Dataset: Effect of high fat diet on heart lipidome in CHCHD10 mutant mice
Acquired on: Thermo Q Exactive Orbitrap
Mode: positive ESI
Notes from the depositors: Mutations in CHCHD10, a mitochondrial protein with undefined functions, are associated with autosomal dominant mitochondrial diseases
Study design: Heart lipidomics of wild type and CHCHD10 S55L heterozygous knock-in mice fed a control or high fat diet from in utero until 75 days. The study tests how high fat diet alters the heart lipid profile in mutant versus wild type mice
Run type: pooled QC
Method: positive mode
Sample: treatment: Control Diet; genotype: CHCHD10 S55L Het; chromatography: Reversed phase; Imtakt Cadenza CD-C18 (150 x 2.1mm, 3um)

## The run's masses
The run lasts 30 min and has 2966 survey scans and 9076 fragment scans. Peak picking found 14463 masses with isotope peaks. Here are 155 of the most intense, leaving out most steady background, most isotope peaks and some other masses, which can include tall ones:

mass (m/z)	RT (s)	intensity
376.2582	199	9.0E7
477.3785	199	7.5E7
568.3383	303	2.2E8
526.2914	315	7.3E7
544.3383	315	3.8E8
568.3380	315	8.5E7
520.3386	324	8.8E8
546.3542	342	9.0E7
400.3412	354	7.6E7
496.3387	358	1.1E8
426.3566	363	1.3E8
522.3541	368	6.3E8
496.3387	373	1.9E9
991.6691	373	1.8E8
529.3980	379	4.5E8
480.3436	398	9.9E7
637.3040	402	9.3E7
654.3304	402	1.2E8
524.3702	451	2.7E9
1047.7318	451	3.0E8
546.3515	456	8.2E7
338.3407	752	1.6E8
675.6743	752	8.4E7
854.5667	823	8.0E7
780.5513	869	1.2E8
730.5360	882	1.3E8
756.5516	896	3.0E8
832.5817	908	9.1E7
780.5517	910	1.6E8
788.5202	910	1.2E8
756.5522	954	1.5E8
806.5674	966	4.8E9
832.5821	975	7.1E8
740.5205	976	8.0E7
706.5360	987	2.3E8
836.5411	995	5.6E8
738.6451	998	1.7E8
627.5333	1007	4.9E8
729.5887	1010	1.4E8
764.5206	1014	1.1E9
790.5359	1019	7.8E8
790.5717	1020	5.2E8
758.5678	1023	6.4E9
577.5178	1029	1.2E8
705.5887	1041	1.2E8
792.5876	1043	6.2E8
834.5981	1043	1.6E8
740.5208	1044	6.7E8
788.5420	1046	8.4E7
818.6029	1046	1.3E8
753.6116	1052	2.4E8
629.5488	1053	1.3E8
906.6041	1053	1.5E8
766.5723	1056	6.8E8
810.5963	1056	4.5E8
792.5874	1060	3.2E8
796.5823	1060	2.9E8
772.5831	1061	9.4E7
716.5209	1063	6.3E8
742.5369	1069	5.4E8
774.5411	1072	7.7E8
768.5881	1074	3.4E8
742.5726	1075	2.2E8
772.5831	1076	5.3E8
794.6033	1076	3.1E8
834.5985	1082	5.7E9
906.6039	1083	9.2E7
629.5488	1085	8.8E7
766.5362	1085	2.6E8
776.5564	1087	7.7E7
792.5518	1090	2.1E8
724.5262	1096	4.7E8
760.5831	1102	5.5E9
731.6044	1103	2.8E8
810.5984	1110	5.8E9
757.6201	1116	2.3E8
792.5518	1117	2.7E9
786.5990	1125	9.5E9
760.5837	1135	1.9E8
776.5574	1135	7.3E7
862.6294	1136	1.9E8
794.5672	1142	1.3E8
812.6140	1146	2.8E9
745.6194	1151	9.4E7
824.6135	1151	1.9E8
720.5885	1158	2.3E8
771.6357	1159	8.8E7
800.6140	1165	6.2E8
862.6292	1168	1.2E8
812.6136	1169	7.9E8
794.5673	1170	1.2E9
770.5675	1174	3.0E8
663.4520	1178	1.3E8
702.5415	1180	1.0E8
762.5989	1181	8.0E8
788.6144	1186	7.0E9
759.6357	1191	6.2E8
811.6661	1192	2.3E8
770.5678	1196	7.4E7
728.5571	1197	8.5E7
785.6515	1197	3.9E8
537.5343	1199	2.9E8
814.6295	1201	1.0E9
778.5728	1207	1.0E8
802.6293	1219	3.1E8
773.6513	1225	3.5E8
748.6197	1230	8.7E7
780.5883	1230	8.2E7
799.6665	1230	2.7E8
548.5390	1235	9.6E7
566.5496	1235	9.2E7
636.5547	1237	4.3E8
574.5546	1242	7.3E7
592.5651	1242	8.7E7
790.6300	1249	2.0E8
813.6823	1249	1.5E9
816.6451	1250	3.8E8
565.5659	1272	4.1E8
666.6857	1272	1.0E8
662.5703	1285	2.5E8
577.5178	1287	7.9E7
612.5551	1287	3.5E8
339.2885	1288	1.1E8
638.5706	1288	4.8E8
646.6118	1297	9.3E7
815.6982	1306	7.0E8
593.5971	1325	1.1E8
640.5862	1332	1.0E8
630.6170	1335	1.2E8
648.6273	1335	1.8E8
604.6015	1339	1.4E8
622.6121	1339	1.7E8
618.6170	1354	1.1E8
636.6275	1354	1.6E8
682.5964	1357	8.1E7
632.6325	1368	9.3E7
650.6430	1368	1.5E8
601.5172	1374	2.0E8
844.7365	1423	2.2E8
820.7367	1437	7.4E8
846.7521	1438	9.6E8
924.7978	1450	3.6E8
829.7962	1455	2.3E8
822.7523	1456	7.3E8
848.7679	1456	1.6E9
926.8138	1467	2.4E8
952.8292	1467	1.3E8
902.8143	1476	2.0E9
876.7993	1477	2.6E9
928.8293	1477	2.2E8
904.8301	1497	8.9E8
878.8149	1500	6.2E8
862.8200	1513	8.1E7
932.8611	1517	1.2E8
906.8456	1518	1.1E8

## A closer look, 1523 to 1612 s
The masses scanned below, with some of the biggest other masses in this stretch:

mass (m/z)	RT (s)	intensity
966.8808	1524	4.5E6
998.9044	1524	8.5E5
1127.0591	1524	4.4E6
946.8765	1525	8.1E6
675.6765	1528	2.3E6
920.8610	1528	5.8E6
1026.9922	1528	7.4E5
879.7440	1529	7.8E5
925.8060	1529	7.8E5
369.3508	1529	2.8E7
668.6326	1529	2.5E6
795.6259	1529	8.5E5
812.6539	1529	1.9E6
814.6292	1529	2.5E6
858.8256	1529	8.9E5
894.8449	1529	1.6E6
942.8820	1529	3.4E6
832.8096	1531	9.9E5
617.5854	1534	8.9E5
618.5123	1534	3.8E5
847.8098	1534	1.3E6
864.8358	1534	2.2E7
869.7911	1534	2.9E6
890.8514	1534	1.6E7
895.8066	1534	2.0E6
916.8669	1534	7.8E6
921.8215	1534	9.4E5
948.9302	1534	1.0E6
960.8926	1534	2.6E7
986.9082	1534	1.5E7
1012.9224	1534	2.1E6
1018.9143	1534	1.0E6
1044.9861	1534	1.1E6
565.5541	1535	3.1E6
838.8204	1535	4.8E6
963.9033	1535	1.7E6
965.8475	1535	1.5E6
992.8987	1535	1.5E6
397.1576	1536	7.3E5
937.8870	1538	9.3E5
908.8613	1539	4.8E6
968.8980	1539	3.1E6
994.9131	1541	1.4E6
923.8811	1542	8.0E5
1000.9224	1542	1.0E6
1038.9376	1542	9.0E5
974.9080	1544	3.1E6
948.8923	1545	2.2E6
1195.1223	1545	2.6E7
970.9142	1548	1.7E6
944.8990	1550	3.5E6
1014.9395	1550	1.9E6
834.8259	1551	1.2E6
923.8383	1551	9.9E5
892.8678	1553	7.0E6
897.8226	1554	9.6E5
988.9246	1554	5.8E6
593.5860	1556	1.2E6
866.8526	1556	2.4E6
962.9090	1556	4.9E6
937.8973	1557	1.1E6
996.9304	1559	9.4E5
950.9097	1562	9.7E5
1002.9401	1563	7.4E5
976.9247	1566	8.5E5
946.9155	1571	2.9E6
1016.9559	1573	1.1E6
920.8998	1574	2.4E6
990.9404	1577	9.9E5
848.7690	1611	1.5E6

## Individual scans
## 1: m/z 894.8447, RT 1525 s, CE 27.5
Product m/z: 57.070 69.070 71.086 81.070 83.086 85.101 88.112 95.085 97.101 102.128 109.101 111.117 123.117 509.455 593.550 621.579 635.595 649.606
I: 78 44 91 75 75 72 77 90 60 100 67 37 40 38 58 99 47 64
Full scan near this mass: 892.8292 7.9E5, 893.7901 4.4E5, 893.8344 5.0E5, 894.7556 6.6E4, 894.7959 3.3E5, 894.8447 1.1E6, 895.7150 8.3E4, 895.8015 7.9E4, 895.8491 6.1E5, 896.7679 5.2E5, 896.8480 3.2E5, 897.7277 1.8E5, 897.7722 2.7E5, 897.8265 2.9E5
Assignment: The ion is C56H112NO6+.
Fragment ions:
  635.595: C41H79O4+
  621.579: C40H77O4+
  593.550: C38H73O4+
  509.455: C32H61O4+
  123.117: C9H15+
  111.117: C8H15+
  109.101: C8H13+
  97.101: C7H13+
  95.085: C7H11+
  85.101: C6H13+
  83.086: C6H11+
  81.070: C6H9+
  71.086: C5H11+
  69.070: C5H9+
  57.070: C4H9+

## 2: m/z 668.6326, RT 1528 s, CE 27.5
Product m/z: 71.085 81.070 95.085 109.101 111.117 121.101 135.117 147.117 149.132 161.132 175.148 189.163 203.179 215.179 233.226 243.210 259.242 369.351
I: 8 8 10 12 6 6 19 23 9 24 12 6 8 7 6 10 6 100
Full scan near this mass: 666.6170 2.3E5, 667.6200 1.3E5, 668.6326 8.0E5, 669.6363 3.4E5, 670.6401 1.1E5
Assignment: cholesteryl ester; CE 18:1; C45H78O2; [M+NH4]+. The chain is known only by its carbons and double bonds.
Fragment ions:
  369.351: C27H45+
  259.242: C19H31+
  243.210: C18H27+
  233.226: C17H29+
  215.179: C16H23+
  203.179: C15H23+
  189.163: C14H21+
  175.148: C13H19+
  161.132: C12H17+
  149.132: C11H17+
  147.117: C11H15+
  135.117: C10H15+
  121.101: C9H13+
  111.117: C8H15+
  109.101: C8H13+
  95.085: C7H11+
  81.070: C6H9+
  71.085: C5H11+

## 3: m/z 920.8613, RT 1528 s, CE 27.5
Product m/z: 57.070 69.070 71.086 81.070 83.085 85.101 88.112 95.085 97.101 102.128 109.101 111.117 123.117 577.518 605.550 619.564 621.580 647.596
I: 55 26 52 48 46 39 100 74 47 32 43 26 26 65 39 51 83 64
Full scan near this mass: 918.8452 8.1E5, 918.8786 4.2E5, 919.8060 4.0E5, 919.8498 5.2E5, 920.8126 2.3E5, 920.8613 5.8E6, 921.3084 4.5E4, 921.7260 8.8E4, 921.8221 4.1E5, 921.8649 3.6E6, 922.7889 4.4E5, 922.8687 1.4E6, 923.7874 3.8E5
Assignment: The ion is C58H114NO6+.
Fragment ions:
  647.596: C42H79O4+
  621.580: C40H77O4+
  619.564: C40H75O4+
  605.550: C39H73O4+
  577.518: C37H69O4+
  123.117: C9H15+
  111.117: C8H15+
  109.101: C8H13+
  97.101: C7H13+
  95.085: C7H11+
  85.101: C6H13+
  83.085: C6H11+
  81.070: C6H9+
  71.086: C5H11+
  69.070: C5H9+
  57.070: C4H9+

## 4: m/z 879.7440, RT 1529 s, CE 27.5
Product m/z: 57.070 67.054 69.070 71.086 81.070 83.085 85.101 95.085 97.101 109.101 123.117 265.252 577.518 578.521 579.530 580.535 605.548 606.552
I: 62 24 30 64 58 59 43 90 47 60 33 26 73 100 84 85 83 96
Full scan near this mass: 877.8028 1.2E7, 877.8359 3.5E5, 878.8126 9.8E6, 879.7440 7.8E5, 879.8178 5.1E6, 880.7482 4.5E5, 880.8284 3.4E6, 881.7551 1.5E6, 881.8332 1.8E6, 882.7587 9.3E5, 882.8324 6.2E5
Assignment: Ion formula probably C55H100NaO6+. The spectrum may be mixed.
Fragment ions:
  579.530: C35H72NaO4+
  265.252: C18H33O+
  123.117: C9H15+
  109.101: C8H13+
  97.101: C7H13+
  95.085: C7H11+
  85.101: C6H13+
  83.085: C6H11+
  81.070: C6H9+
  71.086: C5H11+
  69.070: C5H9+
  67.054: C5H7+
  57.070: C4H9+

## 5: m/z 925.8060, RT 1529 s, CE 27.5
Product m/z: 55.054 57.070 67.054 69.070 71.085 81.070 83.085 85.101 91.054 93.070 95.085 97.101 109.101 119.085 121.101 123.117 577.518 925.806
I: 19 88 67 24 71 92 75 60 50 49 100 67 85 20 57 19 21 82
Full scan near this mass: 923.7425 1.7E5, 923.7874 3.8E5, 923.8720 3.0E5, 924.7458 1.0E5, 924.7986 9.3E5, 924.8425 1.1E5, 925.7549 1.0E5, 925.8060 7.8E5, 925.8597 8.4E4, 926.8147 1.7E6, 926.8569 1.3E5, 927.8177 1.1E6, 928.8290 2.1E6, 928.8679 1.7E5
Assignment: Ion formula probably C59H106NO6+.

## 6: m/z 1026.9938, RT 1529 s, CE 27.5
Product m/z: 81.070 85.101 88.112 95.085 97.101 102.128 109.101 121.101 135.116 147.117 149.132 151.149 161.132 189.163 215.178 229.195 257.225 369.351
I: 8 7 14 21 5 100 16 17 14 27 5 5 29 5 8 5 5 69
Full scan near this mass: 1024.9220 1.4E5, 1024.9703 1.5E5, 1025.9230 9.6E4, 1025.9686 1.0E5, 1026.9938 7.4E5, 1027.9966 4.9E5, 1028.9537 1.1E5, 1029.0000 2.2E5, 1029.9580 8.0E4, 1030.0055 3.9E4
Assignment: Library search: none. Formula: undetermined. Small ions: 161.132 C12H17+, 149.132 C11H17+, 147.117 C11H15+, 135.116 C10H15+, 121.101 C9H13+, 109.101 C8H13+, 102.128 C6H16N+, 97.101 C7H13+, 95.085 C7H11+, 88.112 C5H14N+, 85.101 C6H13+, 81.070 C6H9+.

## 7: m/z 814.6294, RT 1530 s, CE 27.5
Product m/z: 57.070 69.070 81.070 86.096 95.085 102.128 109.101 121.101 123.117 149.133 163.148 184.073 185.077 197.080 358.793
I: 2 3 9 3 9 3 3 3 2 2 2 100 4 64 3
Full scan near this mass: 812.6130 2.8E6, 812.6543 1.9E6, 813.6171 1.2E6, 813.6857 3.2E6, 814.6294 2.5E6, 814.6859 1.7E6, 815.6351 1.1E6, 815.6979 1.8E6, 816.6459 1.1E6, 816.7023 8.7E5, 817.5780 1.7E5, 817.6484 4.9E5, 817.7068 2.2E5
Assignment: [M+H]+ of PC 38:2, C46H88NO8P (rule-based lipid annotation).
Fragment ions:
  197.080: C10H13O4+
  95.085: C7H11+
  81.070: C6H9+

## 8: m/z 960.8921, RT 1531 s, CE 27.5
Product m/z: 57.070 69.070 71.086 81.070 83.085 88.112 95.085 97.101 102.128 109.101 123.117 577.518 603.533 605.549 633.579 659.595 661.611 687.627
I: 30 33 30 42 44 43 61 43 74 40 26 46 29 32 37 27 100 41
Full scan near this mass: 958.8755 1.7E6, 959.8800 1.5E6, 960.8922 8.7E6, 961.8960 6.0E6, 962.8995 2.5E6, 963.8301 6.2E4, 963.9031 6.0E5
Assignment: The ion is C61H118NO6+.
Fragment ions:
  687.627: C45H83O4+
  661.611: C43H81O4+
  659.595: C43H79O4+
  633.579: C41H77O4+
  605.549: C39H73O4+
  603.533: C39H71O4+
  577.518: C37H69O4+
  123.117: C9H15+
  109.101: C8H13+
  97.101: C7H13+
  95.085: C7H11+
  83.085: C6H11+
  81.070: C6H9+
  71.086: C5H11+
  69.070: C5H9+
  57.070: C4H9+

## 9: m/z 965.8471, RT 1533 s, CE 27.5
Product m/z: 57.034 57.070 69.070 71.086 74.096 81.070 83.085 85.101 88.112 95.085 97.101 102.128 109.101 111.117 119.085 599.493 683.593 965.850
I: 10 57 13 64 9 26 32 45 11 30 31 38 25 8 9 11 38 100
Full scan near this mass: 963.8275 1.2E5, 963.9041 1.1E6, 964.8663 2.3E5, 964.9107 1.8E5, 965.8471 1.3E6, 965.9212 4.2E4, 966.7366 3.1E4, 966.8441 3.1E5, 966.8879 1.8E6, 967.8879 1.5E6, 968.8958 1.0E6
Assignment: Ion formula probably C61H114NaO6+.
Fragment ions:
  965.850: C61H114NaO6+ precursor
  683.593: C43H80NaO4+
  119.085: C9H11+
  111.117: C8H15+
  109.101: C8H13+
  97.101: C7H13+
  95.085: C7H11+
  85.101: C6H13+
  83.085: C6H11+
  81.070: C6H9+
  71.086: C5H11+
  69.070: C5H9+
  57.070: C4H9+
  57.034: C3H5O+

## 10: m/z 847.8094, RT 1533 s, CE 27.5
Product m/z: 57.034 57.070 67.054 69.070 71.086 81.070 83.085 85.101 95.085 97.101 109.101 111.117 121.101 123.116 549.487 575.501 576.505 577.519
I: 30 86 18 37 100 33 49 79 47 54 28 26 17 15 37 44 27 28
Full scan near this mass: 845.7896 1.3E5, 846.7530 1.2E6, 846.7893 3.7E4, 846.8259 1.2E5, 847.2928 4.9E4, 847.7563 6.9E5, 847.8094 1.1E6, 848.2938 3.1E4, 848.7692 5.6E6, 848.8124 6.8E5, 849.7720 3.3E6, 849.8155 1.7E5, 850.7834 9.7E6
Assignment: Ion formula probably C55H107O5+.
Fragment ions:
  577.519: C37H69O4+
  549.487: C35H65O4+
  123.116: C9H15+
  121.101: C9H13+
  111.117: C8H15+
  109.101: C8H13+
  97.101: C7H13+
  95.085: C7H11+
  85.101: C6H13+
  83.085: C6H11+
  81.070: C6H9+
  71.086: C5H11+
  69.070: C5H9+
  67.054: C5H7+
  57.070: C4H9+
  57.034: C3H5O+

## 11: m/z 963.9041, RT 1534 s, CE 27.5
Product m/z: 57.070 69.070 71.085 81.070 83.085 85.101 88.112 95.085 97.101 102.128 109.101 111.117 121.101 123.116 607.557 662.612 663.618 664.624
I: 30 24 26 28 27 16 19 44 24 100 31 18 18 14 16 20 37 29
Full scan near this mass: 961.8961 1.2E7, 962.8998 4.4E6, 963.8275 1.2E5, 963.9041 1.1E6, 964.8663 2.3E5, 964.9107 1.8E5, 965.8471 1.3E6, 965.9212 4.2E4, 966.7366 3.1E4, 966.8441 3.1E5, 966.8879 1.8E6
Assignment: Ion formula probably C60H119N2O6+. This ion alone may not settle the call.
Fragment ions:
  664.624: C42H82NO4+
  123.116: C9H15+
  121.101: C9H13+
  111.117: C8H15+
  109.101: C8H13+
  102.128: C6H16N+
  97.101: C7H13+
  95.085: C7H11+
  88.112: C5H14N+
  85.101: C6H13+
  83.085: C6H11+
  81.070: C6H9+
  71.085: C5H11+
  69.070: C5H9+
  57.070: C4H9+

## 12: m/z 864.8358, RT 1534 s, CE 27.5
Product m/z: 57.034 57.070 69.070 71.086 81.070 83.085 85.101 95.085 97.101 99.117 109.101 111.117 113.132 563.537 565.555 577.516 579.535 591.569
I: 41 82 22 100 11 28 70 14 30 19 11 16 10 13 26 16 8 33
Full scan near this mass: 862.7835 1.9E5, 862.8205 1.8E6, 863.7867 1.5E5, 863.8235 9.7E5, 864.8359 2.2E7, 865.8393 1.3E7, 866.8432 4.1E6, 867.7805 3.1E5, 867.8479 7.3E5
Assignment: Comes out with scan 10, and together they fit one molecule, C55H106O5, as [M+H]+ there and [M+NH4]+ here. That would make the ion C55H110NO5+.
Fragment ions:
  591.569: C39H75O3+
  579.535: C37H71O4+
  565.555: C37H73O3+
  563.537: C37H71O3+
  113.132: C8H17+
  111.117: C8H15+
  109.101: C8H13+
  99.117: C7H15+
  97.101: C7H13+
  95.085: C7H11+
  85.101: C6H13+
  83.085: C6H11+
  81.070: C6H9+
  71.086: C5H11+
  69.070: C5H9+
  57.070: C4H9+
  57.034: C3H5O+

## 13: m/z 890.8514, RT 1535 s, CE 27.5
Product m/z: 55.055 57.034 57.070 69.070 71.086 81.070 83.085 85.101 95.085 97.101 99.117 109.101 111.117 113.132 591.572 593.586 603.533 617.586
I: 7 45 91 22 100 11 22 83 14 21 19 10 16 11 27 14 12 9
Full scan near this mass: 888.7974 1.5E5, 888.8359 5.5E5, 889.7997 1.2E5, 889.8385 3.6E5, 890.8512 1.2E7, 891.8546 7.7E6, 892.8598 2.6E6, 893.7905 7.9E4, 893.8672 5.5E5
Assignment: Ion formula probably C57H112NO5+.
Fragment ions:
  617.586: C41H77O3+
  593.586: C39H77O3+
  591.572: C39H75O3+
  113.132: C8H17+
  111.117: C8H15+
  109.101: C8H13+
  99.117: C7H15+
  97.101: C7H13+
  95.085: C7H11+
  85.101: C6H13+
  83.085: C6H11+
  81.070: C6H9+
  71.086: C5H11+
  69.070: C5H9+
  57.070: C4H9+
  57.034: C3H5O+
  55.055: C4H7+

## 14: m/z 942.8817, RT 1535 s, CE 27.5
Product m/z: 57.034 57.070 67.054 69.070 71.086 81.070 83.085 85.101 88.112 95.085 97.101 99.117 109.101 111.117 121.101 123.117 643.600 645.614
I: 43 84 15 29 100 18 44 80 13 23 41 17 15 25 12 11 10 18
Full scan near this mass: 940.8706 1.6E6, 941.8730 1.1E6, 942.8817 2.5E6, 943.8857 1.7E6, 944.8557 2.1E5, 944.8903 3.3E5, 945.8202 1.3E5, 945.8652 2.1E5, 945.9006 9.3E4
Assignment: The ion is C61H116NO5+. This ion alone may not settle the call.
Fragment ions:
  643.600: C43H79O3+
  123.117: C9H15+
  121.101: C9H13+
  111.117: C8H15+
  109.101: C8H13+
  99.117: C7H15+
  97.101: C7H13+
  95.085: C7H11+
  88.112: C5H14N+
  85.101: C6H13+
  83.085: C6H11+
  81.070: C6H9+
  71.086: C5H11+
  69.070: C5H9+
  67.054: C5H7+
  57.070: C4H9+
  57.034: C3H5O+

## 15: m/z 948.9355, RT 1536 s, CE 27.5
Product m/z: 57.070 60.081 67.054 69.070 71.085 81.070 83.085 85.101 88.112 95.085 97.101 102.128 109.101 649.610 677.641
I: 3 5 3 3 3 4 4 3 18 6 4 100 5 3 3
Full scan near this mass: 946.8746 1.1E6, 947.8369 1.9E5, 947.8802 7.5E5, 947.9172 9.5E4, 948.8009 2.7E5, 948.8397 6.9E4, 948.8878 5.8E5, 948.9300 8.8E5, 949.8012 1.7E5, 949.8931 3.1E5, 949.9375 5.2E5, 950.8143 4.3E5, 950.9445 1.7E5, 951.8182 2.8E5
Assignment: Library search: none. Formula: undetermined. Small ions: 102.128 C6H16N+, 95.085 C7H11+, 88.112 C5H14N+. The spectrum may be mixed.

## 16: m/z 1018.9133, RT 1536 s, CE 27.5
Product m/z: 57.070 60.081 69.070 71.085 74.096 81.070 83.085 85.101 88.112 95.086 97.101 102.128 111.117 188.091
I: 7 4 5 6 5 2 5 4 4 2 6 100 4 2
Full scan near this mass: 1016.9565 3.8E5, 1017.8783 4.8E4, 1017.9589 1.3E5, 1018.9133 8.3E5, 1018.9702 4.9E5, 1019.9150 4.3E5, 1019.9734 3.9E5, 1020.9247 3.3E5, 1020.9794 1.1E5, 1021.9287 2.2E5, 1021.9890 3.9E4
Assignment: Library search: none. Formula: undetermined. Small ions: 102.128 C6H16N+, 97.101 C7H13+, 83.085 C6H11+, 74.096 C4H12N+, 71.085 C5H11+, 69.070 C5H9+, 57.070 C4H9+.

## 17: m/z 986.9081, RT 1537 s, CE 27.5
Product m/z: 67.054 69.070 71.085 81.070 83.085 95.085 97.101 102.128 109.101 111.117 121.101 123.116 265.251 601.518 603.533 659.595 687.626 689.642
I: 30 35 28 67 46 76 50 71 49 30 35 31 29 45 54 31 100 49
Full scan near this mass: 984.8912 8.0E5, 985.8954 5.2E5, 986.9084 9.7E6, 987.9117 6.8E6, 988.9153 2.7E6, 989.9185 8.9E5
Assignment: The ion is C63H120NO6+.
Fragment ions:
  689.642: C45H85O4+
  687.626: C45H83O4+
  659.595: C43H79O4+
  603.533: C39H71O4+
  601.518: C39H69O4+
  265.251: C18H33O+
  123.116: C9H15+
  121.101: C9H13+
  111.117: C8H15+
  109.101: C8H13+
  97.101: C7H13+
  95.085: C7H11+
  83.085: C6H11+
  81.070: C6H9+
  71.085: C5H11+
  69.070: C5H9+
  67.054: C5H7+

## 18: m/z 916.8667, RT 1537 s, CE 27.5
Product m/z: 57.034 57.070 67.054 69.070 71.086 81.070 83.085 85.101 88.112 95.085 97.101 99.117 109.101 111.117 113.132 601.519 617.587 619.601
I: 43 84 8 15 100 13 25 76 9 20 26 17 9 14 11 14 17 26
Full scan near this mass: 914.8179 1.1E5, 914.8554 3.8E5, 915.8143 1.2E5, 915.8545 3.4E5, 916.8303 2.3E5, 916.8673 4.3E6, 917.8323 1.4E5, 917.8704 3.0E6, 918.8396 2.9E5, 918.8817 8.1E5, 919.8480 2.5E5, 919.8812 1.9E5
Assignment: Ion formula probably C59H114NO5+.
Fragment ions:
  619.601: C41H79O3+
  617.587: C41H77O3+
  113.132: C8H17+
  111.117: C8H15+
  109.101: C8H13+
  99.117: C7H15+
  97.101: C7H13+
  95.085: C7H11+
  85.101: C6H13+
  83.085: C6H11+
  81.070: C6H9+
  71.086: C5H11+
  69.070: C5H9+
  67.054: C5H7+
  57.070: C4H9+
  57.034: C3H5O+

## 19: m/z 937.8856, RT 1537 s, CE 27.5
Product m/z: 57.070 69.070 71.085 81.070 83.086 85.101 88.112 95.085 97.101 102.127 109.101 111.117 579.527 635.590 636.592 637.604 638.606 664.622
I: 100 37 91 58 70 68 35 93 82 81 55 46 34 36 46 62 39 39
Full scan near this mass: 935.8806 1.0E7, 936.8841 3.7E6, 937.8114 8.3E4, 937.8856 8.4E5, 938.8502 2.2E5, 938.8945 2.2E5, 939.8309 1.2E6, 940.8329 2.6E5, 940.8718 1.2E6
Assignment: The ion is C58H117N2O6+. This ion alone may not settle the call.
Fragment ions:
  664.622: C42H82NO4+
  638.606: C40H80NO4+
  636.592: C40H78NO4+
  111.117: C8H15+
  109.101: C8H13+
  102.127: C6H16N+
  97.101: C7H13+
  95.085: C7H11+
  88.112: C5H14N+
  85.101: C6H13+
  83.086: C6H11+
  81.070: C6H9+
  71.085: C5H11+
  69.070: C5H9+
  57.070: C4H9+

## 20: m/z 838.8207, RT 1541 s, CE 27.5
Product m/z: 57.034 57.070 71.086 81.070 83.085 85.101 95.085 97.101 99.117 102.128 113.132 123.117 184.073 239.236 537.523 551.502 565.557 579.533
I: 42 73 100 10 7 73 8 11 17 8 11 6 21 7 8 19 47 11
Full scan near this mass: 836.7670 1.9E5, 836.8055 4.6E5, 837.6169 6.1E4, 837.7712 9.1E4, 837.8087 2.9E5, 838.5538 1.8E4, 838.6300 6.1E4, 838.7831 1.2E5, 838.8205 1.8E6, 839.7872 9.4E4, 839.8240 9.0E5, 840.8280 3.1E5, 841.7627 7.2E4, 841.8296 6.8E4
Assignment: Ion formula probably C53H108NO5+.
Fragment ions:
  537.523: C35H69O3+
  239.236: C16H31O+
  123.117: C9H15+
  113.132: C8H17+
  99.117: C7H15+
  97.101: C7H13+
  95.085: C7H11+
  85.101: C6H13+
  83.085: C6H11+
  81.070: C6H9+
  71.086: C5H11+
  57.070: C4H9+
  57.034: C3H5O+

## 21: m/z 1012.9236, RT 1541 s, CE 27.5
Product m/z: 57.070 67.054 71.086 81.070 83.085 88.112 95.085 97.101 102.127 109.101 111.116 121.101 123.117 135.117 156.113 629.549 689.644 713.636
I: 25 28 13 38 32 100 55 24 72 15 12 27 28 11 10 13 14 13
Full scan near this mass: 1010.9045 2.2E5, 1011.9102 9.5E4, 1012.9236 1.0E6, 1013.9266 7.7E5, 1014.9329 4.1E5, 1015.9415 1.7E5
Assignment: The ion is C65H122NO6+.
Fragment ions:
  689.644: C45H85O4+
  629.549: C41H73O4+
  135.117: C10H15+
  123.117: C9H15+
  121.101: C9H13+
  111.116: C8H15+
  109.101: C8H13+
  97.101: C7H13+
  95.085: C7H11+
  83.085: C6H11+
  81.070: C6H9+
  71.086: C5H11+
  67.054: C5H7+
  57.070: C4H9+

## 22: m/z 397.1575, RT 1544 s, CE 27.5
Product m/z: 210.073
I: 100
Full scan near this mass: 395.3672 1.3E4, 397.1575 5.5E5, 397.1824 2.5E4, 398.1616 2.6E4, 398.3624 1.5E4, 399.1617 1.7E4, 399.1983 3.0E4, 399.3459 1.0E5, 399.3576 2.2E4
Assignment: The ion is C16H26N2NaO8+.
Fragment ions:
  210.073: C8H13NNaO4+

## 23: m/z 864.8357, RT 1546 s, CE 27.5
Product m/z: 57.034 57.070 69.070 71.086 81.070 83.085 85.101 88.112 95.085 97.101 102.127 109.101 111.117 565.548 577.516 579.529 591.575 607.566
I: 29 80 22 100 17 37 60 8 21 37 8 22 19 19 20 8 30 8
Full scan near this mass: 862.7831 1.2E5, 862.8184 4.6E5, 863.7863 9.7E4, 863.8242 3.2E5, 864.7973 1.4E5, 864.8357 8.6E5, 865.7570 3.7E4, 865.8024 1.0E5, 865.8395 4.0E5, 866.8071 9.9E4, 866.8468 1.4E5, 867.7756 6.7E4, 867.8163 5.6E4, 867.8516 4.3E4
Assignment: This mass peaks at the same time as that of scan 10, and together they fit one molecule, C55H106O5, as [M+H]+ there and [M+NH4]+ here. So this ion is probably C55H110NO5+.
Fragment ions:
  607.566: C39H75O4+
  111.117: C8H15+
  109.101: C8H13+
  97.101: C7H13+
  95.085: C7H11+
  85.101: C6H13+
  83.085: C6H11+
  81.070: C6H9+
  71.086: C5H11+
  69.070: C5H9+
  57.070: C4H9+
  57.034: C3H5O+

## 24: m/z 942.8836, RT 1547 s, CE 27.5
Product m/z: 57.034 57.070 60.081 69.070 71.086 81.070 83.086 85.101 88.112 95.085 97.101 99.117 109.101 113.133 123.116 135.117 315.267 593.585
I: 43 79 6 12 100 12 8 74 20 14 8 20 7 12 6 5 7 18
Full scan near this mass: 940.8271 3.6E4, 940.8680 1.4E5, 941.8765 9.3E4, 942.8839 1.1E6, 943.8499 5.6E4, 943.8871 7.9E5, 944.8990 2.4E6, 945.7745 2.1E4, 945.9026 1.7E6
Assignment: Ion formula probably C61H116NO5+. This ion alone may not settle the call.
Fragment ions:
  593.585: C39H77O3+
  315.267: C22H35O+
  135.117: C10H15+
  123.116: C9H15+
  113.133: C8H17+
  109.101: C8H13+
  99.117: C7H15+
  97.101: C7H13+
  95.085: C7H11+
  88.112: C5H14N+
  85.101: C6H13+
  83.086: C6H11+
  81.070: C6H9+
  71.086: C5H11+
  69.070: C5H9+
  60.081: C3H10N+
  57.070: C4H9+
  57.034: C3H5O+

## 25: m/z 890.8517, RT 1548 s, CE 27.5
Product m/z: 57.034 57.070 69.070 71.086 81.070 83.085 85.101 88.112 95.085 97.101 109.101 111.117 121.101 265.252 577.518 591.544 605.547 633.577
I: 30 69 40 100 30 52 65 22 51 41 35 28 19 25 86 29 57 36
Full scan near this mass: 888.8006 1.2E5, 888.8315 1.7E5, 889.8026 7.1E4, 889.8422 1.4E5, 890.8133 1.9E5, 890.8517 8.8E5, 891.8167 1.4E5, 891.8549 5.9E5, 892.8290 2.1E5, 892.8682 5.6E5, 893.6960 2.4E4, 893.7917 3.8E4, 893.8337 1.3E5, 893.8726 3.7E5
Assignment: Ion formula probably C57H112NO5+.
Fragment ions:
  577.518: C37H69O4+
  265.252: C18H33O+
  121.101: C9H13+
  111.117: C8H15+
  109.101: C8H13+
  97.101: C7H13+
  95.085: C7H11+
  85.101: C6H13+
  83.085: C6H11+
  81.070: C6H9+
  71.086: C5H11+
  69.070: C5H9+
  57.070: C4H9+
  57.034: C3H5O+

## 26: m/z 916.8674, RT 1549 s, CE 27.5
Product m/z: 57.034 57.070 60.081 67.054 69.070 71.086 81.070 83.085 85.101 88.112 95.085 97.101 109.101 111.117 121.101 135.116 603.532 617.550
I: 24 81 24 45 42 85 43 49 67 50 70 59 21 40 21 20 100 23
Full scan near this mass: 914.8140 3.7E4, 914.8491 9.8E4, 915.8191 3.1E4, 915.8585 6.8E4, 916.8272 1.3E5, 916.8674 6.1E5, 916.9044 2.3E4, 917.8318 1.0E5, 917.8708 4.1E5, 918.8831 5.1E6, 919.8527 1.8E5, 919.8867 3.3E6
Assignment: Ion formula probably C59H114NO5+.
Fragment ions:
  617.550: C40H73O4+
  603.532: C39H71O4+
  135.116: C10H15+
  121.101: C9H13+
  111.117: C8H15+
  109.101: C8H13+
  97.101: C7H13+
  95.085: C7H11+
  85.101: C6H13+
  83.085: C6H11+
  81.070: C6H9+
  71.086: C5H11+
  69.070: C5H9+
  67.054: C5H7+
  57.070: C4H9+
  57.034: C3H5O+

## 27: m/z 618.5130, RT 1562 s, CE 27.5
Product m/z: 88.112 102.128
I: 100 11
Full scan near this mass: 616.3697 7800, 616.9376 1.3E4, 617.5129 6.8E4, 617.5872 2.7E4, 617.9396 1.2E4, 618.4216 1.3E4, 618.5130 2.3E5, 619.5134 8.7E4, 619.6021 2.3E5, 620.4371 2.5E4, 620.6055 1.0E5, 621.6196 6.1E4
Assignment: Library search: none. Formula: undetermined. Small ions: 102.128 C6H16N+, 88.112 C5H14N+.

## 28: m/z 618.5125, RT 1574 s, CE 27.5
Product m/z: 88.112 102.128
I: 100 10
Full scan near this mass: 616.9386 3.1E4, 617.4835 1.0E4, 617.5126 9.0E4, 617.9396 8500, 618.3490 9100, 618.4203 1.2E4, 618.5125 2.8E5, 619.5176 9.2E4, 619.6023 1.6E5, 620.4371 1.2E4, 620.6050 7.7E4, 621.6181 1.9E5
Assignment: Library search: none. Formula candidates: C35H72NO5S+ 0.08. Small ions: 102.128 C6H16N+, 88.112 C5H14N+.

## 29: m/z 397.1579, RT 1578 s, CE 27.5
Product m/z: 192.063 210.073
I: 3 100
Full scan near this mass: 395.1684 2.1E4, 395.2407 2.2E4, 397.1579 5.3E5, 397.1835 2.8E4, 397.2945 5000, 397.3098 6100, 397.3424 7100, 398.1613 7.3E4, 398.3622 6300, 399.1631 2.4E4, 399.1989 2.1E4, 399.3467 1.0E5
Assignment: The ion is C16H26N2NaO8+.
Fragment ions:
  210.073: C8H13NNaO4+

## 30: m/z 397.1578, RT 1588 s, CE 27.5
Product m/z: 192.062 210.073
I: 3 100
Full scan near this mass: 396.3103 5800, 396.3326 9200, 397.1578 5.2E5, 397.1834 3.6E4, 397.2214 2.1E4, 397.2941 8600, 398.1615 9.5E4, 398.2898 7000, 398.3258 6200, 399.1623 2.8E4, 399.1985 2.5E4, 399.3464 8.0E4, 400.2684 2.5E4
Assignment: The ion is C16H26N2NaO8+.
Fragment ions:
  210.073: C8H13NNaO4+

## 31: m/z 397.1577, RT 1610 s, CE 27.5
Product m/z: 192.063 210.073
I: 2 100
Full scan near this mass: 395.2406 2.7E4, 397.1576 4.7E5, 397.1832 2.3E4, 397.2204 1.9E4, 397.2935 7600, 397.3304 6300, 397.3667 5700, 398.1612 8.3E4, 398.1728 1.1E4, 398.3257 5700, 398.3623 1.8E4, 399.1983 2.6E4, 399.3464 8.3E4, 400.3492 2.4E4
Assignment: The ion is C16H26N2NaO8+.
Fragment ions:
  210.073: C8H13NNaO4+

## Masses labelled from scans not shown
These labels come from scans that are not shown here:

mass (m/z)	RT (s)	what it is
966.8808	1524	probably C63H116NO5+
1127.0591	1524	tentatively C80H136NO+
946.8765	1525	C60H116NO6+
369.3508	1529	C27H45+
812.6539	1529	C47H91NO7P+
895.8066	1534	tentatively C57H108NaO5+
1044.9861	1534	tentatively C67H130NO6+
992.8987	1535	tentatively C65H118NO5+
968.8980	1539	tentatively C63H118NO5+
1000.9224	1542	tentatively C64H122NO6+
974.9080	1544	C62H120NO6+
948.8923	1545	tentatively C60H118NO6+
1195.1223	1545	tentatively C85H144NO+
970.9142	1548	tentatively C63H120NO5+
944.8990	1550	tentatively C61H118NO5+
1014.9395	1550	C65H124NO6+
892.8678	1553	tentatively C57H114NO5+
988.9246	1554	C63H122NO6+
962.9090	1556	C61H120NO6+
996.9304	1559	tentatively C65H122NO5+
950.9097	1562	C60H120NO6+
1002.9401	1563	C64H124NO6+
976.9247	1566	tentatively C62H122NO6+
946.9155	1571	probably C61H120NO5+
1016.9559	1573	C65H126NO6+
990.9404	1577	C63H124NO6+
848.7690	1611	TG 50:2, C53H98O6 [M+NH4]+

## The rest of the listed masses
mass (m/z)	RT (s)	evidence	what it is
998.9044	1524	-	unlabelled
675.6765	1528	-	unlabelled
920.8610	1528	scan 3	C58H114NO6+
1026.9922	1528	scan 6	unlabelled
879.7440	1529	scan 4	tentatively C55H100NaO6+ (the spectrum may be mixed)
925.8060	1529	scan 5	perhaps an isotope peak of C59H106NO6+
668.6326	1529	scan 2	CE 18:1, C45H78O2 [M+NH4]+
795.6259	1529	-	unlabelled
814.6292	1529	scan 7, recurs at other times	PC 38:2, C46H88NO8P [M+H]+ (perhaps background, or a peak's tail)
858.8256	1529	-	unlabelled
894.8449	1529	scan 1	C56H112NO6+
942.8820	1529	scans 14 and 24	probably C61H116NO5+
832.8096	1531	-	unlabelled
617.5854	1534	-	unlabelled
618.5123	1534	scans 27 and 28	unlabelled
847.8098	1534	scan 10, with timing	probably [M+H]+ of the molecule that gives 864.8358 (tentatively C55H106O5)
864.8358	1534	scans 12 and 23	tentatively C55H110NO5+, which with 847.8098, 869.7911 and 565.5541 fits [M+NH4]+ of C55H106O5
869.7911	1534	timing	probably [M+Na]+ of the molecule that gives 864.8358 (tentatively C55H106O5)
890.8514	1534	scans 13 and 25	tentatively C57H112NO5+
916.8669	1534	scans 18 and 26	tentatively C59H114NO5+
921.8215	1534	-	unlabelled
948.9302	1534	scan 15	unlabelled
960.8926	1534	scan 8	C61H118NO6+
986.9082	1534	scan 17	C63H120NO6+
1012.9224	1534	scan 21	C65H122NO6+
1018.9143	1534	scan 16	unlabelled
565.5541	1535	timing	probably an in-source fragment of the molecule that gives 864.8358 (tentatively C55H106O5)
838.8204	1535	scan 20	tentatively C53H108NO5+
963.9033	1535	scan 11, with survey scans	probably an isotope peak of 960.8926, and not the ion that its scan alone suggests
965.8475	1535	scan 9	tentatively C61H114NaO6+
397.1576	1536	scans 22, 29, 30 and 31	C16H26N2NaO8+
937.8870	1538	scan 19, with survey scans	probably an isotope peak of 934.8770, and not the ion that its scan alone suggests
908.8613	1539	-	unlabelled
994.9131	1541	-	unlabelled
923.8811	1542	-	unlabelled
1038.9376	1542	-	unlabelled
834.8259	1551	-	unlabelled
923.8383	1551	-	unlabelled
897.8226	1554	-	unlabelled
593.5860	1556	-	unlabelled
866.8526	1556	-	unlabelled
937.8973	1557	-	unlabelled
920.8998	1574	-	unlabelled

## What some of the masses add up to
- At 1534 s, 4 masses probably come from one molecule, C55H106O5: 864.8358 [M+NH4]+, 847.8098 [M+H]+, 869.7911 [M+Na]+ and 565.5541 fragment.